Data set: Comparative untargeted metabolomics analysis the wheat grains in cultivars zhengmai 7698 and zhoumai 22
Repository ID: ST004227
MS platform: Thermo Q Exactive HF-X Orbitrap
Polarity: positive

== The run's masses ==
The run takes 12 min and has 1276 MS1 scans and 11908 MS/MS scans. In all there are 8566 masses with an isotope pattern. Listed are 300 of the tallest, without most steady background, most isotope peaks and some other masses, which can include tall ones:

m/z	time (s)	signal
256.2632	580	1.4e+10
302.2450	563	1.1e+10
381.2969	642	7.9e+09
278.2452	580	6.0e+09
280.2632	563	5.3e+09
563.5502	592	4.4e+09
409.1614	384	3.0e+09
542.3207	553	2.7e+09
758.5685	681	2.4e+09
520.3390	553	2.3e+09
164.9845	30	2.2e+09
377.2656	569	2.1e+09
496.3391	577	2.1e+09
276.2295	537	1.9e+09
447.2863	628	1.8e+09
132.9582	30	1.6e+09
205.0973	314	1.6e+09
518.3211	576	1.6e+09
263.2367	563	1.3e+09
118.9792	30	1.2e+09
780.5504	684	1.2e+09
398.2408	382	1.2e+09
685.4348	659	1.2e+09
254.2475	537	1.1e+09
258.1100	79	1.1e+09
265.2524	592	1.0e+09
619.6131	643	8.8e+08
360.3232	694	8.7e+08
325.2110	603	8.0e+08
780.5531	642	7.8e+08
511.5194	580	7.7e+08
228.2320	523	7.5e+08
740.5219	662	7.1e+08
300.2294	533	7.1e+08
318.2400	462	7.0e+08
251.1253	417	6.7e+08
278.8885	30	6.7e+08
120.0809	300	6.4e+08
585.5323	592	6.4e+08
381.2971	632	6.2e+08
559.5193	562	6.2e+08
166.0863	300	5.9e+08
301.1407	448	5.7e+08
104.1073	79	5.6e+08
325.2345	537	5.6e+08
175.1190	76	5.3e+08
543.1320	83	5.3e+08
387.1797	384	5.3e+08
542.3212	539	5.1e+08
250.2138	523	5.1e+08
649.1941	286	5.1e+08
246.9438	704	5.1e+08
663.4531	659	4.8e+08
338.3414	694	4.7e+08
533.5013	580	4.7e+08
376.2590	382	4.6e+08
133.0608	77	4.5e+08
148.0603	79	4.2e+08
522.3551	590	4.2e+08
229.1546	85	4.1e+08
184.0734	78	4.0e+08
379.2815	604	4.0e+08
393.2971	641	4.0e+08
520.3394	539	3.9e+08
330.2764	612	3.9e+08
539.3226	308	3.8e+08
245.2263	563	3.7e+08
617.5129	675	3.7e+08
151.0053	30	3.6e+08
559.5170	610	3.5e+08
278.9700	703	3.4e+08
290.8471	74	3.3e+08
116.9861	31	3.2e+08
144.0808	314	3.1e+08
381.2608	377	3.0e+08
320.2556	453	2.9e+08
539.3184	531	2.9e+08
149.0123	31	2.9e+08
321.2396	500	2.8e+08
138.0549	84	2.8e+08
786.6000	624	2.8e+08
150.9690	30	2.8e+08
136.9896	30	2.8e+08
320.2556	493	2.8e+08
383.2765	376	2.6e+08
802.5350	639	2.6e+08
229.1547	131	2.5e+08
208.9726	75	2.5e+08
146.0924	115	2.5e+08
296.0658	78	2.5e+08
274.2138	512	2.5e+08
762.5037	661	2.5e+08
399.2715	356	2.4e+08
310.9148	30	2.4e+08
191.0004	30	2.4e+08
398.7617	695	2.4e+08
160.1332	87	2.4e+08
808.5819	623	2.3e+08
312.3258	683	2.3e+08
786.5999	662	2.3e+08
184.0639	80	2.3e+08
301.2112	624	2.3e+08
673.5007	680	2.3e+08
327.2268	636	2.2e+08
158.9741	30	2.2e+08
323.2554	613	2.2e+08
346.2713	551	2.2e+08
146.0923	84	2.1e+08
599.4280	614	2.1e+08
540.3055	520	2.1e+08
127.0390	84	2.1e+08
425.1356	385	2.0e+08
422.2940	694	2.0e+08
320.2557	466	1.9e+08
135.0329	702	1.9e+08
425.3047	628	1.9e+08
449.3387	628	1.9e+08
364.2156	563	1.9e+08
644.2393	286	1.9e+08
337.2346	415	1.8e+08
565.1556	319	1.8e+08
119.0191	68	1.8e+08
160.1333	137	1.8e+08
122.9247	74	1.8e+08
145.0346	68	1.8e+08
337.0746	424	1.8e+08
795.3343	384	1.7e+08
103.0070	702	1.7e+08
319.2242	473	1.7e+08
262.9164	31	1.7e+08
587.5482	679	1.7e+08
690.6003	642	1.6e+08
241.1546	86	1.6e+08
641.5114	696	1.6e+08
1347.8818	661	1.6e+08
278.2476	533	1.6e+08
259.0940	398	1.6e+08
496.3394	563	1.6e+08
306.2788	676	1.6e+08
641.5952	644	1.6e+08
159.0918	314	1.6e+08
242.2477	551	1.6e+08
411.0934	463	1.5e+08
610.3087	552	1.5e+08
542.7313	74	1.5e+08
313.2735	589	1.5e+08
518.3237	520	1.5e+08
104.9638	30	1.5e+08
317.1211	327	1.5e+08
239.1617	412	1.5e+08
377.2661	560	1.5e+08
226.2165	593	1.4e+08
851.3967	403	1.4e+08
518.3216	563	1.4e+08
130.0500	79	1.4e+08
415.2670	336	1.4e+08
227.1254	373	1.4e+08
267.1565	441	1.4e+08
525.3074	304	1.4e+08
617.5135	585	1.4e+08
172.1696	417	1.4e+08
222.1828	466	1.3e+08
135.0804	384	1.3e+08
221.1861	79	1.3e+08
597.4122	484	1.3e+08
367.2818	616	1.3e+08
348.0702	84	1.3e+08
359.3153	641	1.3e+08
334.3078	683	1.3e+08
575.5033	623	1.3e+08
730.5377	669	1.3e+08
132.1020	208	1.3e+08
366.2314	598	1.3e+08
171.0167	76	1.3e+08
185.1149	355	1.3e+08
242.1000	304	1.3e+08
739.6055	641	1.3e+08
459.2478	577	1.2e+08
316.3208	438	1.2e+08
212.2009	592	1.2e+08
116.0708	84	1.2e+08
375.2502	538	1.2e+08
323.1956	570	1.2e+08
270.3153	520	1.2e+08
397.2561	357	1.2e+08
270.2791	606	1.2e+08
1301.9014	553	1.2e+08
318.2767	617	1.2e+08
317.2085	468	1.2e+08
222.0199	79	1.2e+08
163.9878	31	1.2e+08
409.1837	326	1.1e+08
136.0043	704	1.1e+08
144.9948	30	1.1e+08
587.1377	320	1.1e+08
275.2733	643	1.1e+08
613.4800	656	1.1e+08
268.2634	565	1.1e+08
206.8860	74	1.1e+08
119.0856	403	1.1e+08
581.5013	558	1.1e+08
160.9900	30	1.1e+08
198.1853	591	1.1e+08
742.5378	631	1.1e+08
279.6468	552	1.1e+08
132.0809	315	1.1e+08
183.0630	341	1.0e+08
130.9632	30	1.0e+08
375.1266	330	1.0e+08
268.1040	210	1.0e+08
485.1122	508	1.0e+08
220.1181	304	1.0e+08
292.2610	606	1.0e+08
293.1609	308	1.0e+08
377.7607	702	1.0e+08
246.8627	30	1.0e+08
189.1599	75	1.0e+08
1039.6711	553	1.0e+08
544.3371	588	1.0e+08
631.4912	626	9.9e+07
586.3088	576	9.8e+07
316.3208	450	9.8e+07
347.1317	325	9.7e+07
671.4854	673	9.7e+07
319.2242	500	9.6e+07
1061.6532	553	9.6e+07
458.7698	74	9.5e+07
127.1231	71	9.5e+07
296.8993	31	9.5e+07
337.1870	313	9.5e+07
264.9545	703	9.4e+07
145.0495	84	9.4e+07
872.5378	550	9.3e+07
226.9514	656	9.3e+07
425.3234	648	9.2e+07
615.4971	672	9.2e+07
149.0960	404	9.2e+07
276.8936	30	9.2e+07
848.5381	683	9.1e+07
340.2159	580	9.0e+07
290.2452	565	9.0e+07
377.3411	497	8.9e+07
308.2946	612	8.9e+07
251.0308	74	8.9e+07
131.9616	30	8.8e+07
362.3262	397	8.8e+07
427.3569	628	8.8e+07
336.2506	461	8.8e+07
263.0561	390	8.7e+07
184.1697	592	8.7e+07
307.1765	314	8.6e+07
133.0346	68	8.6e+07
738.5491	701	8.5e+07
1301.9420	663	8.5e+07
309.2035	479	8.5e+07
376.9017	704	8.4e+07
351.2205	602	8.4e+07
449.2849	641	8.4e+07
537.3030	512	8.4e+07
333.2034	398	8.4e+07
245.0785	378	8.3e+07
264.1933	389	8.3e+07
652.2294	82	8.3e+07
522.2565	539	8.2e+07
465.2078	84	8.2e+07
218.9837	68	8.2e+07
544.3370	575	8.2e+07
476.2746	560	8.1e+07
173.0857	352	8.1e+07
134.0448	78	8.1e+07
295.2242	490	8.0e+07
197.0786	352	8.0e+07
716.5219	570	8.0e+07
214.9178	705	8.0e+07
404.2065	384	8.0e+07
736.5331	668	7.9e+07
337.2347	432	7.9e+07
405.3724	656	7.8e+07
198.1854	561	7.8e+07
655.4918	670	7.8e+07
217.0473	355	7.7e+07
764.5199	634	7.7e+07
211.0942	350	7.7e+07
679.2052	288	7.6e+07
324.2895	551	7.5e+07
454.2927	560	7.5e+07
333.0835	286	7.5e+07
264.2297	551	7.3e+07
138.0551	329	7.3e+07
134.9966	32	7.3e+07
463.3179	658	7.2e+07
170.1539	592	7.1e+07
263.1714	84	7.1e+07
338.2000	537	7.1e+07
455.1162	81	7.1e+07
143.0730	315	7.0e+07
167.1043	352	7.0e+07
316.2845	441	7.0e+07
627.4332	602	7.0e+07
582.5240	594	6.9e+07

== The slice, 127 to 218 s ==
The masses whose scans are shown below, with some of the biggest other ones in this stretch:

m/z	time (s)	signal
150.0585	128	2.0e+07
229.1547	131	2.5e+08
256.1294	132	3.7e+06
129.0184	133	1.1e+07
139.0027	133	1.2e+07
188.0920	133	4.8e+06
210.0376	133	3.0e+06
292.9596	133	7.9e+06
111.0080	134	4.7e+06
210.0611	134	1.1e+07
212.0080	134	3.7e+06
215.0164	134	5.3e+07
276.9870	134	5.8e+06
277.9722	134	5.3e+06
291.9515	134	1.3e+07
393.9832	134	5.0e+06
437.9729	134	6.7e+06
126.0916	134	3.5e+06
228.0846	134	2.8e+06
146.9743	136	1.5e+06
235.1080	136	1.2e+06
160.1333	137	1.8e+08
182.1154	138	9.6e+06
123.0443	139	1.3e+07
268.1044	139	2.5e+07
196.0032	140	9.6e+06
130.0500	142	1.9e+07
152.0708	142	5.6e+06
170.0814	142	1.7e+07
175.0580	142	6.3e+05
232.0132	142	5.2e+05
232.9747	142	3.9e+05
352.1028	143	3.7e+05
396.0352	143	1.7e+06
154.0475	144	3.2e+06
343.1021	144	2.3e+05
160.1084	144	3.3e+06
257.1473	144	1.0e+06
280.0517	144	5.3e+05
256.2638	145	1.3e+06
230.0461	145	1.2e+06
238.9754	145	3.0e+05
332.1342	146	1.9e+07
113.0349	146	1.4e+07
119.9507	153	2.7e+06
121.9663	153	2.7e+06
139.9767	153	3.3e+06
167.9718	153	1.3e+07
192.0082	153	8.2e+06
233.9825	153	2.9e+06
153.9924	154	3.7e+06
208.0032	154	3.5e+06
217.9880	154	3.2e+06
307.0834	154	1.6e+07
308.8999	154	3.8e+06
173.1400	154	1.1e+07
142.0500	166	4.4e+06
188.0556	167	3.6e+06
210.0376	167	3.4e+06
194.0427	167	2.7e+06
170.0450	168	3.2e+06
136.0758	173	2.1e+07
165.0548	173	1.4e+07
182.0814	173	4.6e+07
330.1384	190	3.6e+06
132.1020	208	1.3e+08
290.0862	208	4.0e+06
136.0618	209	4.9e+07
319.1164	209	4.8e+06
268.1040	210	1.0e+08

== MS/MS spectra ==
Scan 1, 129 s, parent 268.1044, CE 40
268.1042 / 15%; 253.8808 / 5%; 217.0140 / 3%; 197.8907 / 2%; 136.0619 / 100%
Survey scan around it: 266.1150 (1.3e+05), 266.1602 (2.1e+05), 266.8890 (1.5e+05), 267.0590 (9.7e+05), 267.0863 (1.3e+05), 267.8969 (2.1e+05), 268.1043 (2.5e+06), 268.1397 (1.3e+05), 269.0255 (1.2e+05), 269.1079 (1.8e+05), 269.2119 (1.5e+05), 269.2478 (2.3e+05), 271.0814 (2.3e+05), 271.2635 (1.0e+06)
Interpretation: [M+H]+ of C10H13N5O4; a weak lead is Adenosine, Nc1ncnc2c1ncn2C1OC(CO)C(O)C1O or something close to it. Confidence 0.56. Class: Purine nucleosides.
Assigned peaks:
  268.1042 C10H14N5O4+ (precursor)
  136.0619 C5H6N5+
Candidates for C10H13N5O4 [M+H]+, with the chance of each:
  Adenosine, Nc1ncnc2c1ncn2C1OC(CO)C(O)C1O, p=36%
  2-(6-aminopurin-9-yl)-5-methoxyoxolane-3,4-diol, COC1OC(n2cnc3c(N)ncnc32)C(O)C1O, p=6%
  2-(hydroxymethyl)-5-(2-imino-1H-purin-9-yl)oxolane-3,4-diol, N=c1nc2c(c[nH]1)ncn2C1OC(CO)C(O)C1O, p=4%
  none of these, p=54%

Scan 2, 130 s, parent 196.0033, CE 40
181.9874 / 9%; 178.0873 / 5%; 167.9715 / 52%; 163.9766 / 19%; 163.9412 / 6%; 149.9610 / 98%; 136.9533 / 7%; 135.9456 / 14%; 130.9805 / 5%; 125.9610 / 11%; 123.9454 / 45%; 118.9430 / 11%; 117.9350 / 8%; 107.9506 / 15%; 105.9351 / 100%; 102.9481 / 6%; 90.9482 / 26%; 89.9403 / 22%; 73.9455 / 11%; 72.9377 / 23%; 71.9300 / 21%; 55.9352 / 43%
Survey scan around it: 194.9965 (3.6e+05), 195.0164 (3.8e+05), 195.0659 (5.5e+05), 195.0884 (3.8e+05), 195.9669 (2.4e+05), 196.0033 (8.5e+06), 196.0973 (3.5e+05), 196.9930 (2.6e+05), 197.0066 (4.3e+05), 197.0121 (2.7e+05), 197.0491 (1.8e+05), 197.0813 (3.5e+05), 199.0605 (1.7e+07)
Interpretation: Reads as inorganic or metal-containing ion. Confidence 0.80.

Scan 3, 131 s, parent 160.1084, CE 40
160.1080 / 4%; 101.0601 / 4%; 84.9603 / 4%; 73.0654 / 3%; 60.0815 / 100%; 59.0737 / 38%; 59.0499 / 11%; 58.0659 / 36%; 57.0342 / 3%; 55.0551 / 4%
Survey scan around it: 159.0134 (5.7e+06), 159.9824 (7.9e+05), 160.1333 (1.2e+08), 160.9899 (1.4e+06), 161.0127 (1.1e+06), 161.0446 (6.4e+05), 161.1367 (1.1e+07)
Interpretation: The ion is C6H14N3O2+. Confidence 0.99.
Assigned peaks:
  160.1080 C6H14N3O2+ (precursor)
  60.0815 C3H10N+
  59.0499 C3H7O+
  58.0659 C3H8N+

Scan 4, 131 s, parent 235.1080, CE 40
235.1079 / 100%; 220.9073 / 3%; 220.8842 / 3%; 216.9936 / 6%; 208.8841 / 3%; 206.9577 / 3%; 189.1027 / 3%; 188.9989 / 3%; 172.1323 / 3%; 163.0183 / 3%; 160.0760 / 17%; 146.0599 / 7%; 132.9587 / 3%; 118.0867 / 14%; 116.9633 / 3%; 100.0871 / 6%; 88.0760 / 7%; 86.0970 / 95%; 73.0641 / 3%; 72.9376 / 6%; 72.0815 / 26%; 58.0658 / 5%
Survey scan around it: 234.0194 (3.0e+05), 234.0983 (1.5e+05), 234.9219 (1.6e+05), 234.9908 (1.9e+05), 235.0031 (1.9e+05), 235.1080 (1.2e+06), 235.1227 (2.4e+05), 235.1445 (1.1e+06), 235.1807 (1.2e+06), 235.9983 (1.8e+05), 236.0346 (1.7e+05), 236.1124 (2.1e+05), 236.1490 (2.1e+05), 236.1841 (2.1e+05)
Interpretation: Best ion formula, uncertain: C12H15N2O3+. The spectrum may be mixed.

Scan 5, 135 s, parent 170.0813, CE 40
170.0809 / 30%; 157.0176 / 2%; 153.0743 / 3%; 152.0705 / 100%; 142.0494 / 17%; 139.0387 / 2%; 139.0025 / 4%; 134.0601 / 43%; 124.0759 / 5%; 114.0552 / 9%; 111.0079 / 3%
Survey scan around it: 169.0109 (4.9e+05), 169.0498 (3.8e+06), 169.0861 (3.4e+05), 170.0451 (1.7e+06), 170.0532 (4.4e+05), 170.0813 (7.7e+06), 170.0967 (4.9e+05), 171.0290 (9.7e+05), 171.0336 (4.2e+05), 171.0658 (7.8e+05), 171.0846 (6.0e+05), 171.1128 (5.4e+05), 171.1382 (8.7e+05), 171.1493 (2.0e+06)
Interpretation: The ion is C8H12NO3+. Confidence 1.00. Class: Pyridines and derivatives.
Assigned peaks:
  170.0809 C8H12NO3+ (precursor)
  152.0705 C8H10NO2+ loss of H2O
  142.0494 C6H8NO3+ loss of C2H4
  134.0601 C8H8NO+ loss of 2 H2O
  124.0759 C7H10NO+ loss of CH2O2
  114.0552 C5H8NO2+ loss of C3H4O

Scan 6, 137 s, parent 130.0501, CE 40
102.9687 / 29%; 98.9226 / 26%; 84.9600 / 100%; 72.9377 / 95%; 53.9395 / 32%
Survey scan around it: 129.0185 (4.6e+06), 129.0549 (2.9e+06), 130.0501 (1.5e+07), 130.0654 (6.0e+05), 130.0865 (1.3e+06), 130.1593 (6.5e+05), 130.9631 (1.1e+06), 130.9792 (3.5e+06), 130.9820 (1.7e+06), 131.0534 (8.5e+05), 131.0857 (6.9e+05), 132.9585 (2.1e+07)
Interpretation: The ion is C5H8NO3+. A better scan would help confirm this. Much of the strong signal is not assigned to this ion.

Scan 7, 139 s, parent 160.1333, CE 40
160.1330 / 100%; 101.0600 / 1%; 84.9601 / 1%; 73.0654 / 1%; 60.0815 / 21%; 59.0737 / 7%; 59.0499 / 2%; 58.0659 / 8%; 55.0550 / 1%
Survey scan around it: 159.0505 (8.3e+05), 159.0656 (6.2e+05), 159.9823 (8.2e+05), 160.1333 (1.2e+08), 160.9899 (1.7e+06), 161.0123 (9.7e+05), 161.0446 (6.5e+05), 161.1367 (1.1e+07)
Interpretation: The ion is C8H18NO2+. Confidence 1.00.
Assigned peaks:
  160.1330 C8H18NO2+ (precursor)
  60.0815 C3H10N+
  59.0499 C3H7O+
  58.0659 C3H8N+

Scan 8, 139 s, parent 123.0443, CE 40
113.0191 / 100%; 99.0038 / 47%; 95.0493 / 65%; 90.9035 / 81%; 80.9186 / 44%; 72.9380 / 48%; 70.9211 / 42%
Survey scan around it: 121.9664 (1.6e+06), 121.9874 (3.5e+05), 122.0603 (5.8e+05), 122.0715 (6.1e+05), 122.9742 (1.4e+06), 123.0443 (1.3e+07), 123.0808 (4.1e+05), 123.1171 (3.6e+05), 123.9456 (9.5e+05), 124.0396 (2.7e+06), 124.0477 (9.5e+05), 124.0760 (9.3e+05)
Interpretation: The ion is C7H7O2+. May be an in-source fragment. Much of the strong signal is not assigned to this ion.

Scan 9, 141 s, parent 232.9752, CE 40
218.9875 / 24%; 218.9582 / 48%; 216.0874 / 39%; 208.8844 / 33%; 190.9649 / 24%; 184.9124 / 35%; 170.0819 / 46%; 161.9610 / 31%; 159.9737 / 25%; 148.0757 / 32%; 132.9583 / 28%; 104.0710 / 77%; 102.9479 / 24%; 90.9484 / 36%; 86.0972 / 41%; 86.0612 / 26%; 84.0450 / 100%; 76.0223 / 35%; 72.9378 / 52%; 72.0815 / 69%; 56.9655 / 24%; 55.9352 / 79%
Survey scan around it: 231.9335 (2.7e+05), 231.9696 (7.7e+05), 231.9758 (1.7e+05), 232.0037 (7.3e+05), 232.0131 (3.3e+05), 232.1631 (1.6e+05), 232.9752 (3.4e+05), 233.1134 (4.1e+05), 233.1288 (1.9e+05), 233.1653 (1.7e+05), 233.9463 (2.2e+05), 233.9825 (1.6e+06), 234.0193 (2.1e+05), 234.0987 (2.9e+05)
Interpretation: No annotation. The spectrum may be mixed.

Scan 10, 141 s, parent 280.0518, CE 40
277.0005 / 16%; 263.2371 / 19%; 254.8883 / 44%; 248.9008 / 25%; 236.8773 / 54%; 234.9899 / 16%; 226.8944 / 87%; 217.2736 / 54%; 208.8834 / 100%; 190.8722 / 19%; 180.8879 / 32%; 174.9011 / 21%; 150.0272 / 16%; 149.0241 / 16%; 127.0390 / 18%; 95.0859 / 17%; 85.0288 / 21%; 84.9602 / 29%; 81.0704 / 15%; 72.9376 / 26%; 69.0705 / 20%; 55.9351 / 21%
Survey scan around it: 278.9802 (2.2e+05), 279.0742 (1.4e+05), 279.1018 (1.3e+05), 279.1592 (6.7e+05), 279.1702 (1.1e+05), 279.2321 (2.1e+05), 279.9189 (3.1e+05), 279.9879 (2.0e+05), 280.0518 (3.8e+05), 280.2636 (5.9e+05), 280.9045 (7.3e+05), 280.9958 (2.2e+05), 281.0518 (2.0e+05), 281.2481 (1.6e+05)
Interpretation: Fragments with one fitting formula: 69.0705 C5H9+. The spectrum may be mixed.

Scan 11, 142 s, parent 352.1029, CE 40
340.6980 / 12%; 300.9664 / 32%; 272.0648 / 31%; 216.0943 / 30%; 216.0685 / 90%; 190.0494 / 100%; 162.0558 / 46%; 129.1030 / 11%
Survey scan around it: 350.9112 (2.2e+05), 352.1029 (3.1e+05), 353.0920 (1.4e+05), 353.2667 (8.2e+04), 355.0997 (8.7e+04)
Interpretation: Best ion formula, uncertain: C16H18NO8+. Much of the strong signal is not assigned to this ion.

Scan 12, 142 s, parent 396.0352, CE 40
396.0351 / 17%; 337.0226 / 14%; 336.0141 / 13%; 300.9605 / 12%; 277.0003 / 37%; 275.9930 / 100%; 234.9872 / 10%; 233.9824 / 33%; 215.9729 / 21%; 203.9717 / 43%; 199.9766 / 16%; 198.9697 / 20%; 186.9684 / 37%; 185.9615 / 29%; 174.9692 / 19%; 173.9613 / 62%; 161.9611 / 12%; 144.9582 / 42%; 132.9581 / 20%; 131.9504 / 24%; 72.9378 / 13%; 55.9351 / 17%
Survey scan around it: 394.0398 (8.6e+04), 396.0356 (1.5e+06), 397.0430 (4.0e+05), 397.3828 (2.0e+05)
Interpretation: Reads as inorganic or metal-containing ion. Confidence 0.80.

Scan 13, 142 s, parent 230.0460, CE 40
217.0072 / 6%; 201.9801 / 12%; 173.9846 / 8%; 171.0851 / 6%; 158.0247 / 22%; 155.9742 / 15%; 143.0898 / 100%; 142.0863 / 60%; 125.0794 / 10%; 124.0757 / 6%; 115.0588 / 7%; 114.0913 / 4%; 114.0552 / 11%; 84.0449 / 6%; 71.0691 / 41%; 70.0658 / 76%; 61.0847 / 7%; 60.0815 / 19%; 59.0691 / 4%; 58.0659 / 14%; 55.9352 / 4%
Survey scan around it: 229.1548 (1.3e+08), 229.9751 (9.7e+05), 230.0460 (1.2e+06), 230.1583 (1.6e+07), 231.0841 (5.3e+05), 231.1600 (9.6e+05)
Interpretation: No annotation. The spectrum may be mixed.

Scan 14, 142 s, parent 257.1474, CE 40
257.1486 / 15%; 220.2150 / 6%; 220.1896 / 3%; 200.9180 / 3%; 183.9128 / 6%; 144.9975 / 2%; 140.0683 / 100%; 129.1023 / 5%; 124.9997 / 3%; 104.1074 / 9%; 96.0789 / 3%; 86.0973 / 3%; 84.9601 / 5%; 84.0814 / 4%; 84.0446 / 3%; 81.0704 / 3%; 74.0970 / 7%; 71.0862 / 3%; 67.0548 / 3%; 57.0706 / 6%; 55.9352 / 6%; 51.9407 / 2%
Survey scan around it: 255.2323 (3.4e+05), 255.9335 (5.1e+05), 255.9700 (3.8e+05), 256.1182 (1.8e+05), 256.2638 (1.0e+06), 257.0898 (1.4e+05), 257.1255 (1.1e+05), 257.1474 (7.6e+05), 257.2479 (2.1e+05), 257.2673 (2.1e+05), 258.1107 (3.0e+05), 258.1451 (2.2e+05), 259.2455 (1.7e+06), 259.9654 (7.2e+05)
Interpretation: The ion is C10H22N2NaO4+. Confidence 0.97.
Assigned peaks:
  257.1486 C10H22N2NaO4+ (precursor)
  140.0683 C5H11NNaO2+
  129.1023 C6H13N2O+
  104.1074 C5H14NO+
  74.0970 C4H12N+
  57.0706 C4H9+

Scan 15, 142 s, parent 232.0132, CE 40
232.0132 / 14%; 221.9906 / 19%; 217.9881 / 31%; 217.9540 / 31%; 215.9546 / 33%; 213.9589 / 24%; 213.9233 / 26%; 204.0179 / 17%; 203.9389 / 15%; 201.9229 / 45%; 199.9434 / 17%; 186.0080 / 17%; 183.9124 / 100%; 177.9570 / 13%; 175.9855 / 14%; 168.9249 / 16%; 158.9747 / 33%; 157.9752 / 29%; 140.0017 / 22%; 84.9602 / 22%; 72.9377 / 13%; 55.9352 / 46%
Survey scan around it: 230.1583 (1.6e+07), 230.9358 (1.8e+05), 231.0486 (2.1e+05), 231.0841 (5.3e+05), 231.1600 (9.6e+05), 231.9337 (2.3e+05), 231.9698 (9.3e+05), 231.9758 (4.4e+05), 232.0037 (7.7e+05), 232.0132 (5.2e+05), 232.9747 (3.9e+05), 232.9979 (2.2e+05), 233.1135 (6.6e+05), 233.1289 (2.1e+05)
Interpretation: Reads as inorganic or metal-containing ion. Confidence 0.80. The spectrum may be mixed.

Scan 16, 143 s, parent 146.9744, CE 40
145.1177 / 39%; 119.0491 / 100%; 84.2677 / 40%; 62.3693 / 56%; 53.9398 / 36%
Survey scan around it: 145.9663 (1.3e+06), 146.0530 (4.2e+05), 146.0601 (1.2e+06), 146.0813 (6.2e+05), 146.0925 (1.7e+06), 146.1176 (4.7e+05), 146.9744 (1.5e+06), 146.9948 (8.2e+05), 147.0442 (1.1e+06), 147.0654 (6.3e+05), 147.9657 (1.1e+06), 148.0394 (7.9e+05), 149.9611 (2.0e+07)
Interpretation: Reads as inorganic or metal-containing ion. A better scan would help confirm this. Confidence 0.78. The spectrum may be mixed.

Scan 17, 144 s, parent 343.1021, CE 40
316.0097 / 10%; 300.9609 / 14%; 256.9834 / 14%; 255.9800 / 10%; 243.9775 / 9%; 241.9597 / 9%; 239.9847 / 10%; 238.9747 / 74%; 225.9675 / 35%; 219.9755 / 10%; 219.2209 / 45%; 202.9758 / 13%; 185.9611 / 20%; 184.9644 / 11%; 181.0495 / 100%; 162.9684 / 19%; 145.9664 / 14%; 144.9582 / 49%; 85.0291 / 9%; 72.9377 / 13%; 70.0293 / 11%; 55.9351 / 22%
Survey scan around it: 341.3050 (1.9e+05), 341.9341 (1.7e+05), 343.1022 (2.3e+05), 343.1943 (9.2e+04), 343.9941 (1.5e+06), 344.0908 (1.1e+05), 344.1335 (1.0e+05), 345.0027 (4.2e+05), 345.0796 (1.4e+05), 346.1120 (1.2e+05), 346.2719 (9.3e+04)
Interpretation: Best ion formula, uncertain: C15H19O9+. Much of the strong signal is not assigned to this ion.

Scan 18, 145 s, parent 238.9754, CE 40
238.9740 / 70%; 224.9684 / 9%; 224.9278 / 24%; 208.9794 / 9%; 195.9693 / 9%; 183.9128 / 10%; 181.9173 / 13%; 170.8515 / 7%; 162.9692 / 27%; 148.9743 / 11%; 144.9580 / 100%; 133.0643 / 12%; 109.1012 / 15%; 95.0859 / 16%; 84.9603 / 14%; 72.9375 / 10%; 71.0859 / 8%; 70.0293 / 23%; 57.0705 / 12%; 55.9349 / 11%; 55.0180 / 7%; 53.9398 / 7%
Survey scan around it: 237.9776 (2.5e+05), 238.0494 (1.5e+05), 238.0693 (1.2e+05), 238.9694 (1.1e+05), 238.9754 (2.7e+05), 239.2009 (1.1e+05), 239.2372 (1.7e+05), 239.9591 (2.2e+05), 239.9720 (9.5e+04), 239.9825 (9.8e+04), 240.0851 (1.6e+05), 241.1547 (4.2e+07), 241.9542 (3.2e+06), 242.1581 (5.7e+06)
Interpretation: Reads as inorganic or metal-containing ion. Confidence 0.80. The spectrum may be mixed.

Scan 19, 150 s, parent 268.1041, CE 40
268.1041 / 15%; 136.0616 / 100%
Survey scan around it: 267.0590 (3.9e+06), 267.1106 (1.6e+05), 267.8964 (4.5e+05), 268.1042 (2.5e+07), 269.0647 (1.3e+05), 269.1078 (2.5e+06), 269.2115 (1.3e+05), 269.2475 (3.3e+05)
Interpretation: Likely Adenosine, Nc1ncnc2c1ncn2C1OC(CO)C(O)C1O (C10H13N5O4, [M+H]+). Confidence 0.75.
Assigned peaks:
  268.1041 C10H14N5O4+ (precursor)
  136.0616 C5H6N5+ protonated adenine
Candidates for C10H13N5O4 [M+H]+, with the chance of each:
  Adenosine, Nc1ncnc2c1ncn2C1OC(CO)C(O)C1O, p=75%
  none of these, p=25%

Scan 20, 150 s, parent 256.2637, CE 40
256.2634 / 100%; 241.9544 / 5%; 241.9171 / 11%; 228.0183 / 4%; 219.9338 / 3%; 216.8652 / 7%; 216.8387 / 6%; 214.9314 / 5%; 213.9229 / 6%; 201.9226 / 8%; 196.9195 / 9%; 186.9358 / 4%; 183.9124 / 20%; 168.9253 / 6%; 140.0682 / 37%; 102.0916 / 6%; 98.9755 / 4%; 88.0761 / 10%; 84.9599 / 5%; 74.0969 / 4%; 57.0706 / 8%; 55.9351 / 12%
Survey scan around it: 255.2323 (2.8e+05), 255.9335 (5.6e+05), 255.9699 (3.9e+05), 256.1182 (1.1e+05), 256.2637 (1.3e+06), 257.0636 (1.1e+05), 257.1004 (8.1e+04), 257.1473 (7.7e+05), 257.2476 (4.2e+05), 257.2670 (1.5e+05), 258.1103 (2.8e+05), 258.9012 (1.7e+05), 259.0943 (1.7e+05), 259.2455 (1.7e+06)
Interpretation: C16H34NO+; most likely C16H33NO as [M+H]+. No structure assigned.

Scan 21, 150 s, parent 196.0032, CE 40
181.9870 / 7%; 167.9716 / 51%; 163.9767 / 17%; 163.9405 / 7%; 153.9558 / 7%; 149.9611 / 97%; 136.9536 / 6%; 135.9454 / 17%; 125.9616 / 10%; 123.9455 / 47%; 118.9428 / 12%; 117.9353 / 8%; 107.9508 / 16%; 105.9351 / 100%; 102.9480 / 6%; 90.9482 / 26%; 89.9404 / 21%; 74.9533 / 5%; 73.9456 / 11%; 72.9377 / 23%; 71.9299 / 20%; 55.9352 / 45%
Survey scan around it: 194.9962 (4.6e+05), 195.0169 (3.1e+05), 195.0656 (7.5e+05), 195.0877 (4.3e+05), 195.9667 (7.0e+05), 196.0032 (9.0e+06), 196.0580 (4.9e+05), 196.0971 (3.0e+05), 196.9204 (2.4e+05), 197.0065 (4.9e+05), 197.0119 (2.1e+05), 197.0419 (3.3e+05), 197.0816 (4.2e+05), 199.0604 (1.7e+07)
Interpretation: Reads as inorganic or metal-containing ion. Confidence 0.80.

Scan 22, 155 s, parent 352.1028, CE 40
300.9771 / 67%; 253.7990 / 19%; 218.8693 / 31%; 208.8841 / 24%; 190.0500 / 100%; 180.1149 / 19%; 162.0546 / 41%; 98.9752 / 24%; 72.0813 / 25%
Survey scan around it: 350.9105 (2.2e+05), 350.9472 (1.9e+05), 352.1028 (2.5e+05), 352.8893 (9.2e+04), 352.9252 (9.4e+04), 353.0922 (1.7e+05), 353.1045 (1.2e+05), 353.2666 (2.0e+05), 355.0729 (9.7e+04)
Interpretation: Mass differences fit C6H10O5 to 190.0500. Fragments with one fitting formula: 72.0813 C4H10N+.

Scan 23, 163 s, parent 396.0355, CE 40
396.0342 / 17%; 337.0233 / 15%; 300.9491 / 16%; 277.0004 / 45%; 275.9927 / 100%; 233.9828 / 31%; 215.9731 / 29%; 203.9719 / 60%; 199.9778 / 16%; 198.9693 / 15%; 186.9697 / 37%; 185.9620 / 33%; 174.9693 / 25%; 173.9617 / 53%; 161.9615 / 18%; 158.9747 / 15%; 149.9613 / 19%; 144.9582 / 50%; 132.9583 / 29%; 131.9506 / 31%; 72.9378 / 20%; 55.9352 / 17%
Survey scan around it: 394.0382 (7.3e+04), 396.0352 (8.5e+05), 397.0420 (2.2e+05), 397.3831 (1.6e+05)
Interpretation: Reads as inorganic or metal-containing ion. Confidence 0.80.

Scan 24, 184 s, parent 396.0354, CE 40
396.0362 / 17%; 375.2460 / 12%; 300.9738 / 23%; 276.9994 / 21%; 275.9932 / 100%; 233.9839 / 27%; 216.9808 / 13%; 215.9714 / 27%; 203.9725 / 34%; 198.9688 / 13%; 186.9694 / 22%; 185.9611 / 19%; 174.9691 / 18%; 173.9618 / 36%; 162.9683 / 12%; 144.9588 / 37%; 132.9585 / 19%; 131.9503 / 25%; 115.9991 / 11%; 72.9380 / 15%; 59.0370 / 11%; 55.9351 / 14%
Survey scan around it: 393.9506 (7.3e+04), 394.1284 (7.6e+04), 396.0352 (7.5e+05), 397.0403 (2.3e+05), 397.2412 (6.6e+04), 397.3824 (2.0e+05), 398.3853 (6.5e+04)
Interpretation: Reads as inorganic or metal-containing ion. Confidence 0.80.

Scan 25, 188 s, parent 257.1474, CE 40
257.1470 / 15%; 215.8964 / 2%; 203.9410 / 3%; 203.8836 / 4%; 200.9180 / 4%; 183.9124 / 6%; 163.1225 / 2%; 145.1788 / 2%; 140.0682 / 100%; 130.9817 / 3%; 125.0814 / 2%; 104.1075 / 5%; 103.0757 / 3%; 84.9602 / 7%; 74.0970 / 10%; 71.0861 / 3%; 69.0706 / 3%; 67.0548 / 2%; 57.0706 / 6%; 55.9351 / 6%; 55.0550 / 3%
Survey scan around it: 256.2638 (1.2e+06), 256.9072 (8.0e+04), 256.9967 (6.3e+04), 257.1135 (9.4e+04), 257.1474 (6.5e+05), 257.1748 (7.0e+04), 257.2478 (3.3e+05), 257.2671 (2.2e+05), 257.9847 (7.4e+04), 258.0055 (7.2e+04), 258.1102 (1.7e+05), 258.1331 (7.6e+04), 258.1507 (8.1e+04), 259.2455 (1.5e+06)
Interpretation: The ion is C10H22N2NaO4+. Confidence 0.97.
Assigned peaks:
  257.1470 C10H22N2NaO4+ (precursor)
  140.0682 C5H11NNaO2+
  104.1075 C5H14NO+
  74.0970 C4H12N+
  57.0706 C4H9+

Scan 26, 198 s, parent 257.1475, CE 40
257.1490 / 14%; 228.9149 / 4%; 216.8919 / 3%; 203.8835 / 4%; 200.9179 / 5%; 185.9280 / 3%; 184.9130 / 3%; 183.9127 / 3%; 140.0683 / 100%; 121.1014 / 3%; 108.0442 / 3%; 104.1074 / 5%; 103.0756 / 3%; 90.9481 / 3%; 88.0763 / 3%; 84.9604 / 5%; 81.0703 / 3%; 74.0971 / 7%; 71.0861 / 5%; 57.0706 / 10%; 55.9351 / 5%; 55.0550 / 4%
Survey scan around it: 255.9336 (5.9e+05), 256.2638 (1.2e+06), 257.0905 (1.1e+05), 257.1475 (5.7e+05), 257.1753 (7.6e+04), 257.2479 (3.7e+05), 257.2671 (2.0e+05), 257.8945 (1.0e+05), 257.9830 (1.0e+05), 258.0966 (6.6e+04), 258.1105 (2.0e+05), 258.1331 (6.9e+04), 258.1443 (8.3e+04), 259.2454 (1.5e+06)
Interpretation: The ion is C10H22N2NaO4+. Confidence 0.97.
Assigned peaks:
  257.1490 C10H22N2NaO4+ (precursor)
  140.0683 C5H11NNaO2+
  104.1074 C5H14NO+
  74.0971 C4H12N+
  71.0861 C5H11+
  57.0706 C4H9+

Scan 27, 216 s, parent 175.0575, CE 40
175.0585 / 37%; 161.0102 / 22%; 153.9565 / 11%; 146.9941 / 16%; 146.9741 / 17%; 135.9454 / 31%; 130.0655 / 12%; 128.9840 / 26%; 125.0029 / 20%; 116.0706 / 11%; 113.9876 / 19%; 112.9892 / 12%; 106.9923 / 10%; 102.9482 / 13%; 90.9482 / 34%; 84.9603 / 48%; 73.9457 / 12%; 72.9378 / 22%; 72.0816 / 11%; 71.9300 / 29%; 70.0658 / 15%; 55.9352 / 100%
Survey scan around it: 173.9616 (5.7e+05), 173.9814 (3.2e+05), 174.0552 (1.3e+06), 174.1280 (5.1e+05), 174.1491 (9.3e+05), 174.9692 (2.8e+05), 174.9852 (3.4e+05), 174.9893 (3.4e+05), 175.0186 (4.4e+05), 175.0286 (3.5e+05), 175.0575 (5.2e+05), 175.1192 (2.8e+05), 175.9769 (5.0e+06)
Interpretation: No annotation. The spectrum may be mixed.

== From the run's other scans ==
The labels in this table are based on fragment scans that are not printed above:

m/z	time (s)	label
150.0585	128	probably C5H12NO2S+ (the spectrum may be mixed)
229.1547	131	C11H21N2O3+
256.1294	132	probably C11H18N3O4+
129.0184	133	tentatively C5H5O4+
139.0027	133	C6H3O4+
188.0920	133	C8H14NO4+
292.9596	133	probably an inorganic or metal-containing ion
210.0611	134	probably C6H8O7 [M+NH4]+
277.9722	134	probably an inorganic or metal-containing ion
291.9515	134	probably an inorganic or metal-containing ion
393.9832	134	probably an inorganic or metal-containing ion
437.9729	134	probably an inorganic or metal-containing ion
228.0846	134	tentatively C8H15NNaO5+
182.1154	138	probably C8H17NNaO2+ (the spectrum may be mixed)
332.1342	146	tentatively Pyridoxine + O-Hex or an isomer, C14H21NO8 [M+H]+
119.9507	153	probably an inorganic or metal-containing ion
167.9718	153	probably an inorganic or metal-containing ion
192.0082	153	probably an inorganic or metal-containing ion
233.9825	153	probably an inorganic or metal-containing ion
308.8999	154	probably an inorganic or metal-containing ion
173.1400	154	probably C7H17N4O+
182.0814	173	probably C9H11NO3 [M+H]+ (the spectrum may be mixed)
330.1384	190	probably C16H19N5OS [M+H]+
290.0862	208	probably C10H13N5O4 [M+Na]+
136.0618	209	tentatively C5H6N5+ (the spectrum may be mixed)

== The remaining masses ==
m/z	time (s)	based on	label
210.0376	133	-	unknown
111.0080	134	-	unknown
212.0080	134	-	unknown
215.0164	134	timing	probably [M+Na]+ of the molecule that gives 210.0611 (C6H8O7)
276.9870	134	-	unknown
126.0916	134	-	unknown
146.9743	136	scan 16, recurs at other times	probably an inorganic or metal-containing ion (perhaps background, or a peak's tail)
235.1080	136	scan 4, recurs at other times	tentatively C12H15N2O3+ (the spectrum may be mixed) (perhaps background, or a peak's tail)
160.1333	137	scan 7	C8H18NO2+
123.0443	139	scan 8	probably C7H7O2+ (the spectrum may be mixed)
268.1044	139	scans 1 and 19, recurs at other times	likely Adenosine, C10H13N5O4 [M+H]+ (perhaps background, or a peak's tail)
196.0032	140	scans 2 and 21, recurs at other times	probably an inorganic or metal-containing ion (perhaps background, or a peak's tail)
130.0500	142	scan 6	probably C5H8NO3+ (the spectrum may be mixed)
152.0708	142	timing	probably an in-source fragment of the molecule that gives 170.0814 (C8H12NO3+)
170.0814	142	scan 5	C8H12NO3+
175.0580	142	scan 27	unknown
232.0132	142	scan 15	probably an inorganic or metal-containing ion
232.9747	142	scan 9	unknown
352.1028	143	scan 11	tentatively C16H18NO8+ (the spectrum may be mixed)
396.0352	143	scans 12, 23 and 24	probably an inorganic or metal-containing ion
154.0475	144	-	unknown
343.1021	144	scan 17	tentatively C15H19O9+ (the spectrum may be mixed)
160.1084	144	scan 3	C6H14N3O2+
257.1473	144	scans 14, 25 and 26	C10H22N2NaO4+
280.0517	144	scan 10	unknown
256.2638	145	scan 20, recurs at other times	probably C16H33NO [M+H]+ (perhaps background, or a peak's tail)
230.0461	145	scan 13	unknown
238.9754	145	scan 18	probably an inorganic or metal-containing ion
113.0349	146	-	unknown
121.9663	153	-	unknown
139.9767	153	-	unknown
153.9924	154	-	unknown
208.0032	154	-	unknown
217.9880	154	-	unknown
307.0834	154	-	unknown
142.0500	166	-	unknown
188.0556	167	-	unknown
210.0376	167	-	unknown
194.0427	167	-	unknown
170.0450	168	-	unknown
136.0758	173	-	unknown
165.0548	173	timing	probably [M+H-NH3]+ of the molecule that gives 182.0814 (C9H11NO3)
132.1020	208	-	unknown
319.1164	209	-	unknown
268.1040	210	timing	probably [M+H]+ of the molecule that gives 290.0862 (C10H13N5O4)

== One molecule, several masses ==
- At 134 s, 2 masses probably come from one molecule, C6H8O7: 210.0611 [M+NH4]+ and 215.0164 [M+Na]+.
- At 173 s, 2 masses probably come from one molecule, C9H11NO3: 182.0814 [M+H]+ and 165.0548 [M+H-NH3]+.
- At 208 s, 2 masses probably come from one molecule, C10H13N5O4: 290.0862 [M+Na]+ and 268.1040 [M+H]+.